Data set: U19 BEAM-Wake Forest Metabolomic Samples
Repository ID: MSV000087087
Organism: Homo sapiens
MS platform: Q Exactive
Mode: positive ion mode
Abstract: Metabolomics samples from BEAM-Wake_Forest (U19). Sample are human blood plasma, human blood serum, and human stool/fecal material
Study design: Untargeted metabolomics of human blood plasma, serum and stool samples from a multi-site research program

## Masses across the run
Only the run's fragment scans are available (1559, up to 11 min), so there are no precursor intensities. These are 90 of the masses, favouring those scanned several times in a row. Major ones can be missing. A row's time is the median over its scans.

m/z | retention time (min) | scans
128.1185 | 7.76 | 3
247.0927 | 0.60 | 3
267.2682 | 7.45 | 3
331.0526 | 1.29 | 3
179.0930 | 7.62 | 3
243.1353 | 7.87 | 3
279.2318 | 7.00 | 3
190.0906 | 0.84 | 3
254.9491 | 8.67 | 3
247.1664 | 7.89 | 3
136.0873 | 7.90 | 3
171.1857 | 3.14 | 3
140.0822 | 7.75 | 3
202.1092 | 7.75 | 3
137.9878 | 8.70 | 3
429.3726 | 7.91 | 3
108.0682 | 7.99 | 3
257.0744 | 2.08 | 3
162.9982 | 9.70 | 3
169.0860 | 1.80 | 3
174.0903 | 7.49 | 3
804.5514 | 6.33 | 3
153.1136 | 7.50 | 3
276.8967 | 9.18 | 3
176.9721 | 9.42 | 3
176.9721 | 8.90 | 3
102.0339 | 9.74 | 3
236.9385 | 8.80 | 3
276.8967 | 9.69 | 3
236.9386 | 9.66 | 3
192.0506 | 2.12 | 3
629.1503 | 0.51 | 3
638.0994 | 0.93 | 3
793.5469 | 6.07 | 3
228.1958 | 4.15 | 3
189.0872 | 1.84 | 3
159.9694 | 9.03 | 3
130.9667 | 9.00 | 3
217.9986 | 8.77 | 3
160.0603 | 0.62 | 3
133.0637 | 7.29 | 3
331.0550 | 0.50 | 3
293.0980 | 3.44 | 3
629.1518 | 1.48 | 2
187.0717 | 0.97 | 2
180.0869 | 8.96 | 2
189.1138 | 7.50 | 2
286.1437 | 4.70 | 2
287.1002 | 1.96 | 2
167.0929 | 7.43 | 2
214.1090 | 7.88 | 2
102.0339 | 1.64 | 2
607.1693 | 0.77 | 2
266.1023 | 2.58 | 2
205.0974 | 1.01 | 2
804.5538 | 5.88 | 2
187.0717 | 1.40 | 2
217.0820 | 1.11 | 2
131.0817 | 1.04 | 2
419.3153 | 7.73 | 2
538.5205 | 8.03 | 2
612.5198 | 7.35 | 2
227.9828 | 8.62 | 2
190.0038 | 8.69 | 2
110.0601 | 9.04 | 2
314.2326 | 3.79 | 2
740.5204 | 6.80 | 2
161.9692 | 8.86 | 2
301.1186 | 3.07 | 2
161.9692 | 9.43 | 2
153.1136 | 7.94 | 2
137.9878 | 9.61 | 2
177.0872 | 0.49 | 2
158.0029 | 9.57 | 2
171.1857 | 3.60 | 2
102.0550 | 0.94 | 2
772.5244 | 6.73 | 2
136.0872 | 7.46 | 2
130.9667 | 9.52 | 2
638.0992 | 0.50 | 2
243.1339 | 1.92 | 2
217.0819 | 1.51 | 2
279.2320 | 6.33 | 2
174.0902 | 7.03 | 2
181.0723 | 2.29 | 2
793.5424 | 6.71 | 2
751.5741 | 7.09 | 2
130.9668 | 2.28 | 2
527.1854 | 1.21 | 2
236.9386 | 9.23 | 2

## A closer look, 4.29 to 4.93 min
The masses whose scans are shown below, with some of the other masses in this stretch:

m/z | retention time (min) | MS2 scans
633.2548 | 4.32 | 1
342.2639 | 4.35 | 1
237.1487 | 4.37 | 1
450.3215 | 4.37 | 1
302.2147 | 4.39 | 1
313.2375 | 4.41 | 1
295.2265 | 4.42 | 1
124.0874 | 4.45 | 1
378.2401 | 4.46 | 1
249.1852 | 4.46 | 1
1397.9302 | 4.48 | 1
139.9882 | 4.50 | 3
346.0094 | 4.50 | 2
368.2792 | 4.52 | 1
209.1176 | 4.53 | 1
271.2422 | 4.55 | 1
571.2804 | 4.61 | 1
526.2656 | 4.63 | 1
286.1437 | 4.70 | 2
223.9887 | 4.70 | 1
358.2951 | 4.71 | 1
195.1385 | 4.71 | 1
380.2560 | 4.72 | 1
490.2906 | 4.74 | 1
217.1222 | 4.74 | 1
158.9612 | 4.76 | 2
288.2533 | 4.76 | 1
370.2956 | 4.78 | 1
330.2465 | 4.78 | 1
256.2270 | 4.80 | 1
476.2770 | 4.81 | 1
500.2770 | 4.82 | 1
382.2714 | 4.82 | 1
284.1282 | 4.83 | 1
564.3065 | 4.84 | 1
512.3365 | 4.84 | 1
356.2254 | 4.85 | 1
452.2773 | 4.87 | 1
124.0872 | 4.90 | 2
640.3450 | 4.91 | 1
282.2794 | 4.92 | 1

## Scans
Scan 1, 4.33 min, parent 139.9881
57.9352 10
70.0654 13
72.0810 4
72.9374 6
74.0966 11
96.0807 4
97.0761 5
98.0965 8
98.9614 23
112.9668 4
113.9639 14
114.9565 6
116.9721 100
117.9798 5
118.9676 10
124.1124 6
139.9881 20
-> Reads as inorganic or metal-containing ion. Confidence 0.80.

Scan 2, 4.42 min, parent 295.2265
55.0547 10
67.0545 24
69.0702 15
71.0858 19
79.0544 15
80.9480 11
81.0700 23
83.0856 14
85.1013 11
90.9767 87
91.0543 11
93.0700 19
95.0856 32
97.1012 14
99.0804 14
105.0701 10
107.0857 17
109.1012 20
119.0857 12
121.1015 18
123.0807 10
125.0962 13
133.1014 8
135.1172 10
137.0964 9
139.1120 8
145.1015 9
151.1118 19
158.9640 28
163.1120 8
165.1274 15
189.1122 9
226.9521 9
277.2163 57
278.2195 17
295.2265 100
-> Ion C18H31O3+, likely [M+H]+ of C18H30O3; structure open. Confidence 0.83.
Peak formulas, by exact mass: 55.0547 = C4H7+ | 67.0545 = C5H7+ | 69.0702 = C5H9+ | 71.0858 = C5H11+ | 79.0544 = C6H7+ | 81.0700 = C6H9+ | 83.0856 = C6H11+ | 85.1013 = C6H13+ | 91.0543 = C7H7+ | 93.0700 = C7H9+ | 95.0856 = C7H11+ | 97.1012 = C7H13+ loss of C11H18O3 | 99.0804 = C6H11O+ loss of C12H20O2 | 105.0701 = C8H9+ loss of C10H22O3 | 107.0857 = C8H11+ loss of C10H20O3 | 109.1012 = C8H13+ loss of C10H18O3 | 119.0857 = C9H11+ loss of C9H20O3 | 121.1015 = C9H13+ loss of C9H18O3 | 123.0807 = C8H11O+ loss of C10H20O2 | 125.0962 = C8H13O+ loss of C10H18O2 | 133.1014 = C10H13+ loss of C8H18O3 | 135.1172 = C10H15+ loss of C8H16O3 | 137.0964 = C9H13O+ loss of C9H18O2 | 139.1120 = C9H15O+ loss of C9H16O2 | 145.1015 = C11H13+ | 151.1118 = C10H15O+ loss of C8H16O2 | 163.1120 = C11H15O+ loss of C7H16O2 | 165.1274 = C11H17O+ loss of C7H14O2 | 277.2163 = C18H29O2+ loss of H2O | 295.2265 = C18H31O3+ precursor

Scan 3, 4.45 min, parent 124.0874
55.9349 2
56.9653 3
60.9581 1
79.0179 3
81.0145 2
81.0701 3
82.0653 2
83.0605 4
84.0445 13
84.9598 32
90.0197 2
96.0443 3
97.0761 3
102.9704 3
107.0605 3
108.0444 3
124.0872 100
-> Best ion formula, uncertain: C6H10N3+. This spectrum alone may not be enough to confirm it.

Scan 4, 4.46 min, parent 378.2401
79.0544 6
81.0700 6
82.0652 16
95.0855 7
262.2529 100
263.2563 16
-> The ion is C18H37NO5P+. Much of the strong signal is not assigned to this ion.

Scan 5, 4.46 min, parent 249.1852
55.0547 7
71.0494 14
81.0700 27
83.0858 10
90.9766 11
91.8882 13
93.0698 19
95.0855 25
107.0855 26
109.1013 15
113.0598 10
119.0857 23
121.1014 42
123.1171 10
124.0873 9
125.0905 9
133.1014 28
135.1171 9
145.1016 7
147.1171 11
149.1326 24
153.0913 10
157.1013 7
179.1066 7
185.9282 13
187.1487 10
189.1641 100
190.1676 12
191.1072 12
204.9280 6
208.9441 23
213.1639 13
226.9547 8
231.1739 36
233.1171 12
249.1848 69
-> Ion C16H25O2+, likely [M+H]+ of C16H24O2; structure open. Confidence 0.82.
Possible structures for C16H24O2 [M+H]+ (probability): CC12CCC(C1)C1(C)C2CCC2(C)OC(=O)CC21 0.06 | CC1(C)CCCC2(C)C1=CCC1(C)OC(=O)CC12 0.04 | CC1(C)CCCC2(C)C3CC(=O)OCC3=CCC12 0.03 | none of these 0.87
Peak formulas, by exact mass: 55.0547 = C4H7+ loss of C12H18O2 | 71.0494 = C4H7O+ loss of C12H18O | 81.0700 = C6H9+ loss of C10H16O2 | 83.0858 = C6H11+ loss of C10H14O2 | 93.0698 = C7H9+ loss of C9H16O2 | 95.0855 = C7H11+ loss of C9H14O2 | 107.0855 = C8H11+ loss of C8H14O2 | 109.1013 = C8H13+ loss of C8H12O2 | 113.0598 = C6H9O2+ loss of C10H16 | 119.0857 = C9H11+ loss of C7H14O2 | 121.1014 = C9H13+ loss of C7H12O2 | 123.1171 = C9H15+ loss of C7H10O2 | 133.1014 = C10H13+ loss of C6H12O2 | 135.1171 = C10H15+ loss of C6H10O2 | 145.1016 = C11H13+ loss of C5H12O2 | 147.1171 = C11H15+ loss of C5H10O2 | 149.1326 = C11H17+ loss of C5H8O2 | 153.0913 = C9H13O2+ loss of C7H12 | 179.1066 = C11H15O2+ loss of C5H10 | 187.1487 = C14H19+ loss of C2H6O2 | 189.1641 = C14H21+ loss of C2H4O2 | 191.1072 = C12H15O2+ loss of C4H10 | 213.1639 = C16H21+ loss of 2 H2O | 231.1739 = C16H23O+ loss of H2O | 249.1848 = C16H25O2+ precursor

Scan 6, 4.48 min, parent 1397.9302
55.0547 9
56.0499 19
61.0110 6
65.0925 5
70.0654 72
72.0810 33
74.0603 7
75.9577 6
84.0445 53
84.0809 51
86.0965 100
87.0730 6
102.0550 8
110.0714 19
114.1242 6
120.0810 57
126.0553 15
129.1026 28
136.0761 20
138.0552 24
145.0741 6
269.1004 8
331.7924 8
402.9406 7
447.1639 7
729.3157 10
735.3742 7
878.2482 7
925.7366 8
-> Low-mass fragments fit 138.0552 C7H8NO2+, 136.0761 C8H10NO+, 129.1026 C6H13N2O+, 126.0553 C6H8NO2+, 120.0810 C8H10N+, 110.0714 C5H8N3+, 102.0550 C4H8NO2+, 86.0965 C5H12N+, 84.0809 C5H10N+, 84.0445 C4H6NO+, 74.0603 C3H8NO+, 72.0810 C4H10N+, 70.0654 C4H8N+, 56.0499 C3H6N+, 55.0547 C4H7+.

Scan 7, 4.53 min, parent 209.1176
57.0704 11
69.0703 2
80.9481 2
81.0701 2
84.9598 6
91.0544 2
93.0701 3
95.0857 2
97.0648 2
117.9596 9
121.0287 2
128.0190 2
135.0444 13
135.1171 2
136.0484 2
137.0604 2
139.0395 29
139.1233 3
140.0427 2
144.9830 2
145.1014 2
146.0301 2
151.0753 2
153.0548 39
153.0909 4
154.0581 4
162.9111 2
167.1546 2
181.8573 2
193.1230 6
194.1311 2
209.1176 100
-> Ion C12H17O3+, likely [M+H]+ of C12H16O3; structure open. Confidence 0.76.
Peak formulas, by exact mass: 57.0704 = C4H9+ loss of C8H8O3 | 69.0703 = C5H9+ loss of C7H8O3 | 81.0701 = C6H9+ loss of C6H8O3 | 91.0544 = C7H7+ loss of C5H10O3 | 93.0701 = C7H9+ loss of C5H8O3 | 95.0857 = C7H11+ loss of C5H6O3 | 97.0648 = C6H9O+ loss of C6H8O2 | 121.0287 = C7H5O2+ loss of C5H12O | 135.0444 = C8H7O2+ loss of C4H10O | 135.1171 = C10H15+ loss of C2H2O3 | 137.0604 = C8H9O2+ loss of C4H8O | 139.0395 = C7H7O3+ loss of C5H10 | 145.1014 = C11H13+ loss of CH2O2 + H2O | 151.0753 = C9H11O2+ loss of C3H6O | 153.0548 = C8H9O3+ loss of C4H8 | 153.0909 = C9H13O2+ loss of C3H4O | 209.1176 = C12H17O3+ precursor

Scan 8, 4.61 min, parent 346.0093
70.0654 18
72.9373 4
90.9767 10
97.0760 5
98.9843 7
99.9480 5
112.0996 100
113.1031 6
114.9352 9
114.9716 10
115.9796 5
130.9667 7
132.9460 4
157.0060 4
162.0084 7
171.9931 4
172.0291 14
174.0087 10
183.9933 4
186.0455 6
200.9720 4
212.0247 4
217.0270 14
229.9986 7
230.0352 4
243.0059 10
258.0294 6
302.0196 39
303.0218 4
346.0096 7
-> Probably not a sample metabolite as such: iron adduct ion, FeC10H14N2O8+. A better scan would help confirm this. Confidence 0.70.

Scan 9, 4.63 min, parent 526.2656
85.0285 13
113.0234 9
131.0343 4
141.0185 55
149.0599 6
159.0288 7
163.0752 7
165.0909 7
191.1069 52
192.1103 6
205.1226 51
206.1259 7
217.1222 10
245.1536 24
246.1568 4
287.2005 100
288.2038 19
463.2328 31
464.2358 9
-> Ion C26H40NO10+, likely [M+NH4]+ of C26H36O10; structure open. Confidence 0.88. Class: Prenol lipids.
Peak formulas, by exact mass: 85.0285 = C4H5O2+ | 113.0234 = C5H5O3+ | 131.0343 = C5H7O4+ | 141.0185 = C6H5O4+ | 149.0599 = C9H9O2+ | 159.0288 = C6H7O5+ | 163.0752 = C10H11O2+ | 165.0909 = C10H13O2+ | 191.1069 = C12H15O2+ | 205.1226 = C13H17O2+ | 217.1222 = C14H17O2+ | 245.1536 = C16H21O2+ | 287.2005 = C19H27O2+ | 463.2328 = C25H35O8+ loss of CH5NO2

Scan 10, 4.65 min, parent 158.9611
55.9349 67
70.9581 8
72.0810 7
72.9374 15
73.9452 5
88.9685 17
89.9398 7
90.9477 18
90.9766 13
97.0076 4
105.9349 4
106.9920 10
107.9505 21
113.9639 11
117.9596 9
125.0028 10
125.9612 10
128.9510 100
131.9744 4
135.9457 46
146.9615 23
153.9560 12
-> Reads as inorganic or metal-containing ion. Confidence 0.80.

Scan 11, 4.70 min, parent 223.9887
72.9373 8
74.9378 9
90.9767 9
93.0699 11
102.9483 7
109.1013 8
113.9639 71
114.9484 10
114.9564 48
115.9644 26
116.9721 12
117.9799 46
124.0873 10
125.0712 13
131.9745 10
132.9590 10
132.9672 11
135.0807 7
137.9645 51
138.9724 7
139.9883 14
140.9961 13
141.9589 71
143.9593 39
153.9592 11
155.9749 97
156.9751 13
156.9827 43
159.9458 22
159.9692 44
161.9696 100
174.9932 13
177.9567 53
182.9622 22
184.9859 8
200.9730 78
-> Reads as inorganic or metal-containing ion. Confidence 0.80.

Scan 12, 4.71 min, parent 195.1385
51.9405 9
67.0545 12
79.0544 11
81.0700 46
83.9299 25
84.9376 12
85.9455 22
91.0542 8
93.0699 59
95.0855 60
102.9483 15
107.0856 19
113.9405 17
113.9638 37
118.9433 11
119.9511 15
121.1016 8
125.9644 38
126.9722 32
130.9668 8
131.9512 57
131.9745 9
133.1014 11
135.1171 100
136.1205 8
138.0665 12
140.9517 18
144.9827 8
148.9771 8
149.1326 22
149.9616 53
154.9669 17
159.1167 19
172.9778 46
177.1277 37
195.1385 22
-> Ion C12H19O2+, likely [M+H]+ of C12H18O2; structure open.

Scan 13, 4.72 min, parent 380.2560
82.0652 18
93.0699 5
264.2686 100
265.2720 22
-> Probably SPBP 18:1;O2, C18H38NO5P, as [M+H]+. Much of the strong signal is not assigned to this ion.

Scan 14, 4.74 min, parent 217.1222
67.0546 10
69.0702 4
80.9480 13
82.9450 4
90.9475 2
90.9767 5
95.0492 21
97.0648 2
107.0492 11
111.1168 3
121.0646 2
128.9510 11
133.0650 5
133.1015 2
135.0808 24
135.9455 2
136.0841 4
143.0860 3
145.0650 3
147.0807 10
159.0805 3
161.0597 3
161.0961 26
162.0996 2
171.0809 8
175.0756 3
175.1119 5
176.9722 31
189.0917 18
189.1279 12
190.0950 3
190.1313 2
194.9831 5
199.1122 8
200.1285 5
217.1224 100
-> The ion is C14H17O2+. Confidence 0.98.
Peak formulas, by exact mass: 67.0546 = C5H7+ loss of C9H10O2 | 69.0702 = C5H9+ loss of C9H8O2 | 95.0492 = C6H7O+ loss of C8H10O | 97.0648 = C6H9O+ loss of C8H8O | 107.0492 = C7H7O+ loss of C7H10O | 121.0646 = C8H9O+ loss of C6H8O | 133.0650 = C9H9O+ loss of C5H8O | 133.1015 = C10H13+ loss of C4H4O2 | 135.0808 = C9H11O+ loss of C5H6O | 143.0860 = C11H11+ loss of C3H6O2 | 145.0650 = C10H9O+ loss of C4H8O | 147.0807 = C10H11O+ loss of C4H6O | 159.0805 = C11H11O+ loss of C3H6O | 161.0597 = C10H9O2+ loss of C4H8 | 161.0961 = C11H13O+ loss of C3H4O | 171.0809 = C12H11O+ loss of C2H6O | 175.0756 = C11H11O2+ loss of C3H6 | 175.1119 = C12H15O+ loss of C2H2O | 189.0917 = C12H13O2+ loss of C2H4 | 189.1279 = C13H17O+ loss of CO | 199.1122 = C14H15O+ loss of H2O | 217.1224 = C14H17O2+ precursor

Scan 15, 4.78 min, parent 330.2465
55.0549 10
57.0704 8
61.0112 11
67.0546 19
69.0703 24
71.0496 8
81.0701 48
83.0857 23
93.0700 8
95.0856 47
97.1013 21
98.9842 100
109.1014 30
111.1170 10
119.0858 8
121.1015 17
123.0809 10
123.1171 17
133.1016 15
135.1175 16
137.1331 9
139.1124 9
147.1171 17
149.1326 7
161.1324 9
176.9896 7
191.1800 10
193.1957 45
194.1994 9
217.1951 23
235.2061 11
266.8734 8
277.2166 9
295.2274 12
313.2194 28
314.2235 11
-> Losses from the precursor: NH3 to 313.2194. Low-mass fragments fit 139.1124 C9H15O+, 137.1331 C10H17+, 123.1171 C9H15+, 123.0809 C8H11O+, 121.1015 C9H13+, 119.0858 C9H11+, 111.1170 C8H15+, 109.1014 C8H13+, 97.1013 C7H13+, 95.0856 C7H11+, 93.0700 C7H9+, 83.0857 C6H11+, 81.0701 C6H9+, 71.0496 C4H7O+, 69.0703 C5H9+, 67.0546 C5H7+.

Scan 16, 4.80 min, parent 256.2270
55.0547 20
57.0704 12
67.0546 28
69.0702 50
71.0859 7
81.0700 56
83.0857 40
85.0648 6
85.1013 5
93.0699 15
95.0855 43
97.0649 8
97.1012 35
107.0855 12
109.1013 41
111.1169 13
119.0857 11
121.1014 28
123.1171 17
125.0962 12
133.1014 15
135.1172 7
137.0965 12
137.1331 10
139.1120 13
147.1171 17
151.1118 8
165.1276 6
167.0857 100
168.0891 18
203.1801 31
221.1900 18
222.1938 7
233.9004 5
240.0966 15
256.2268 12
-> Ion C15H30NO2+, likely [M+NH4]+ of C15H26O2; structure open. A better scan would help confirm this. Confidence 0.81.
Peak formulas, by exact mass: 55.0547 = C4H7+ | 57.0704 = C4H9+ loss of C11H21NO2 | 67.0546 = C5H7+ loss of C10H23NO2 | 69.0702 = C5H9+ loss of C10H21NO2 | 71.0859 = C5H11+ loss of C10H19NO2 | 81.0700 = C6H9+ loss of C9H21NO2 | 83.0857 = C6H11+ loss of C9H19NO2 | 85.0648 = C5H9O+ loss of C10H21NO | 85.1013 = C6H13+ loss of C9H17NO2 | 93.0699 = C7H9+ | 95.0855 = C7H11+ loss of C8H19NO2 | 97.0649 = C6H9O+ loss of C9H21NO | 97.1012 = C7H13+ loss of C8H17NO2 | 107.0855 = C8H11+ | 109.1013 = C8H13+ loss of C7H17NO2 | 111.1169 = C8H15+ loss of C7H15NO2 | 119.0857 = C9H11+ | 121.1014 = C9H13+ | 123.1171 = C9H15+ loss of C6H15NO2 | 125.0962 = C8H13O+ loss of C7H17NO | 133.1014 = C10H13+ | 135.1172 = C10H15+ | 137.0965 = C9H13O+ | 137.1331 = C10H17+ loss of C5H13NO2 | 139.1120 = C9H15O+ loss of C6H15NO | 203.1801 = C15H23+ loss of 2 H2O + NH3 | 221.1900 = C15H25O+ loss of H2O + NH3 | 256.2268 = C15H30NO2+ precursor

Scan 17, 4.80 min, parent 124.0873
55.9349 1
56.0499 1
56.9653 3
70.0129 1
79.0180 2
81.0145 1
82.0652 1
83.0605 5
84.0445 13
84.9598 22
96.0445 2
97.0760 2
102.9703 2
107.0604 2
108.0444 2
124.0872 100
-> Best ion formula, uncertain: C6H10N3+. This spectrum alone may not be enough to confirm it.

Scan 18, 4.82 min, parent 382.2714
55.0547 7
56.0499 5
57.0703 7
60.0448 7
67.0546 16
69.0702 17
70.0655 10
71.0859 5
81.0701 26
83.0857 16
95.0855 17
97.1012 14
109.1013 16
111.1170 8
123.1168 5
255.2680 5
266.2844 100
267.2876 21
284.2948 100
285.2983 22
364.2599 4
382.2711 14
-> [M+H]+ of SPBP 18:0;O2, C18H40NO5P. Confidence 0.92.
Peak formulas, by exact mass: 55.0547 = C4H7+ | 56.0499 = C3H6N+ | 57.0703 = C4H9+ | 60.0448 = C2H6NO+ | 67.0546 = C5H7+ | 69.0702 = C5H9+ | 70.0655 = C4H8N+ | 71.0859 = C5H11+ | 81.0701 = C6H9+ | 83.0857 = C6H11+ | 95.0855 = C7H11+ | 97.1012 = C7H13+ | 109.1013 = C8H13+ | 111.1170 = C8H15+ | 123.1168 = C9H15+ | 255.2680 = C17H35O+ loss of CH6NO4P | 284.2948 = C18H38NO+ loss of H3PO4 | 382.2711 = C18H41NO5P+ precursor

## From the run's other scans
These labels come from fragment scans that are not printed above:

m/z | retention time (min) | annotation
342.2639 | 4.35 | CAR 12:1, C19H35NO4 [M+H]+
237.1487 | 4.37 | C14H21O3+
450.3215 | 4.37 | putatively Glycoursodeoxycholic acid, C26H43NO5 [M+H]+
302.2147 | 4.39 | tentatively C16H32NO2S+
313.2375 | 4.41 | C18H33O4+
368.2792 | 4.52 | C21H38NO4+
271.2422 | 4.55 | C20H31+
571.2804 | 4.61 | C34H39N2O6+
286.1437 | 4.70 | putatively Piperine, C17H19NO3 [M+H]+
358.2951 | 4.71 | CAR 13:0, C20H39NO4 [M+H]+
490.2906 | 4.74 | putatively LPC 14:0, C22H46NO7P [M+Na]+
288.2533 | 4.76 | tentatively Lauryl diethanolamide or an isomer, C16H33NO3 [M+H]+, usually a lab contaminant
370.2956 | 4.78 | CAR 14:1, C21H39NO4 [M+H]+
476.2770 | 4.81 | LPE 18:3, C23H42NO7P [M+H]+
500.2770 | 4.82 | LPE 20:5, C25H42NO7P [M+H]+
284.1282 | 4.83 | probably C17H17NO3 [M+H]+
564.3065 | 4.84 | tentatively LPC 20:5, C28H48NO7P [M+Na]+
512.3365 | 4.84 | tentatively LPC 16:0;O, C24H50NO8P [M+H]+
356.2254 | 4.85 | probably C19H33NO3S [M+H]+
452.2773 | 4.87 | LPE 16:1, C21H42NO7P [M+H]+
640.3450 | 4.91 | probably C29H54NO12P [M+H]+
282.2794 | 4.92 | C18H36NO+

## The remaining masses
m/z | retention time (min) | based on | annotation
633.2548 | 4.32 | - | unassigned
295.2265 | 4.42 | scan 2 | probably C18H30O3 [M+H]+
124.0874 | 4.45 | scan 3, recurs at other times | tentatively C6H10N3+ (perhaps background, or a peak's tail)
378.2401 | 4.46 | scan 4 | probably C18H37NO5P+ (the spectrum may be mixed)
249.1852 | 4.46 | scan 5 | probably C16H24O2 [M+H]+
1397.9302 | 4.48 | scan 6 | unassigned
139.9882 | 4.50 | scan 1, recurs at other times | probably an inorganic or metal-containing ion (perhaps background, or a peak's tail)
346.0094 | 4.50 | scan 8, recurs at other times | probably an iron adduct ion (perhaps background, or a peak's tail)
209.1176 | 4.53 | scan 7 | probably C12H16O3 [M+H]+
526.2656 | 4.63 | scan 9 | probably C26H36O10 [M+NH4]+
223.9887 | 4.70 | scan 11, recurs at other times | probably an inorganic or metal-containing ion (perhaps background, or a peak's tail)
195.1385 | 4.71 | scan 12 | probably C12H18O2 [M+H]+
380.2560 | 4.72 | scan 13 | likely SPBP 18:1;O2, C18H38NO5P [M+H]+ (the spectrum may be mixed)
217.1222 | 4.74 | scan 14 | C14H17O2+
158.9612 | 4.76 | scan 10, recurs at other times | probably an inorganic or metal-containing ion (perhaps background, or a peak's tail)
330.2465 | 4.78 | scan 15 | unassigned
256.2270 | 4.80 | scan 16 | probably C15H26O2 [M+NH4]+
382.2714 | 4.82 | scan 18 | SPBP 18:0;O2, C18H40NO5P [M+H]+
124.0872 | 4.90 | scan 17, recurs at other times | tentatively C6H10N3+ (perhaps background, or a peak's tail)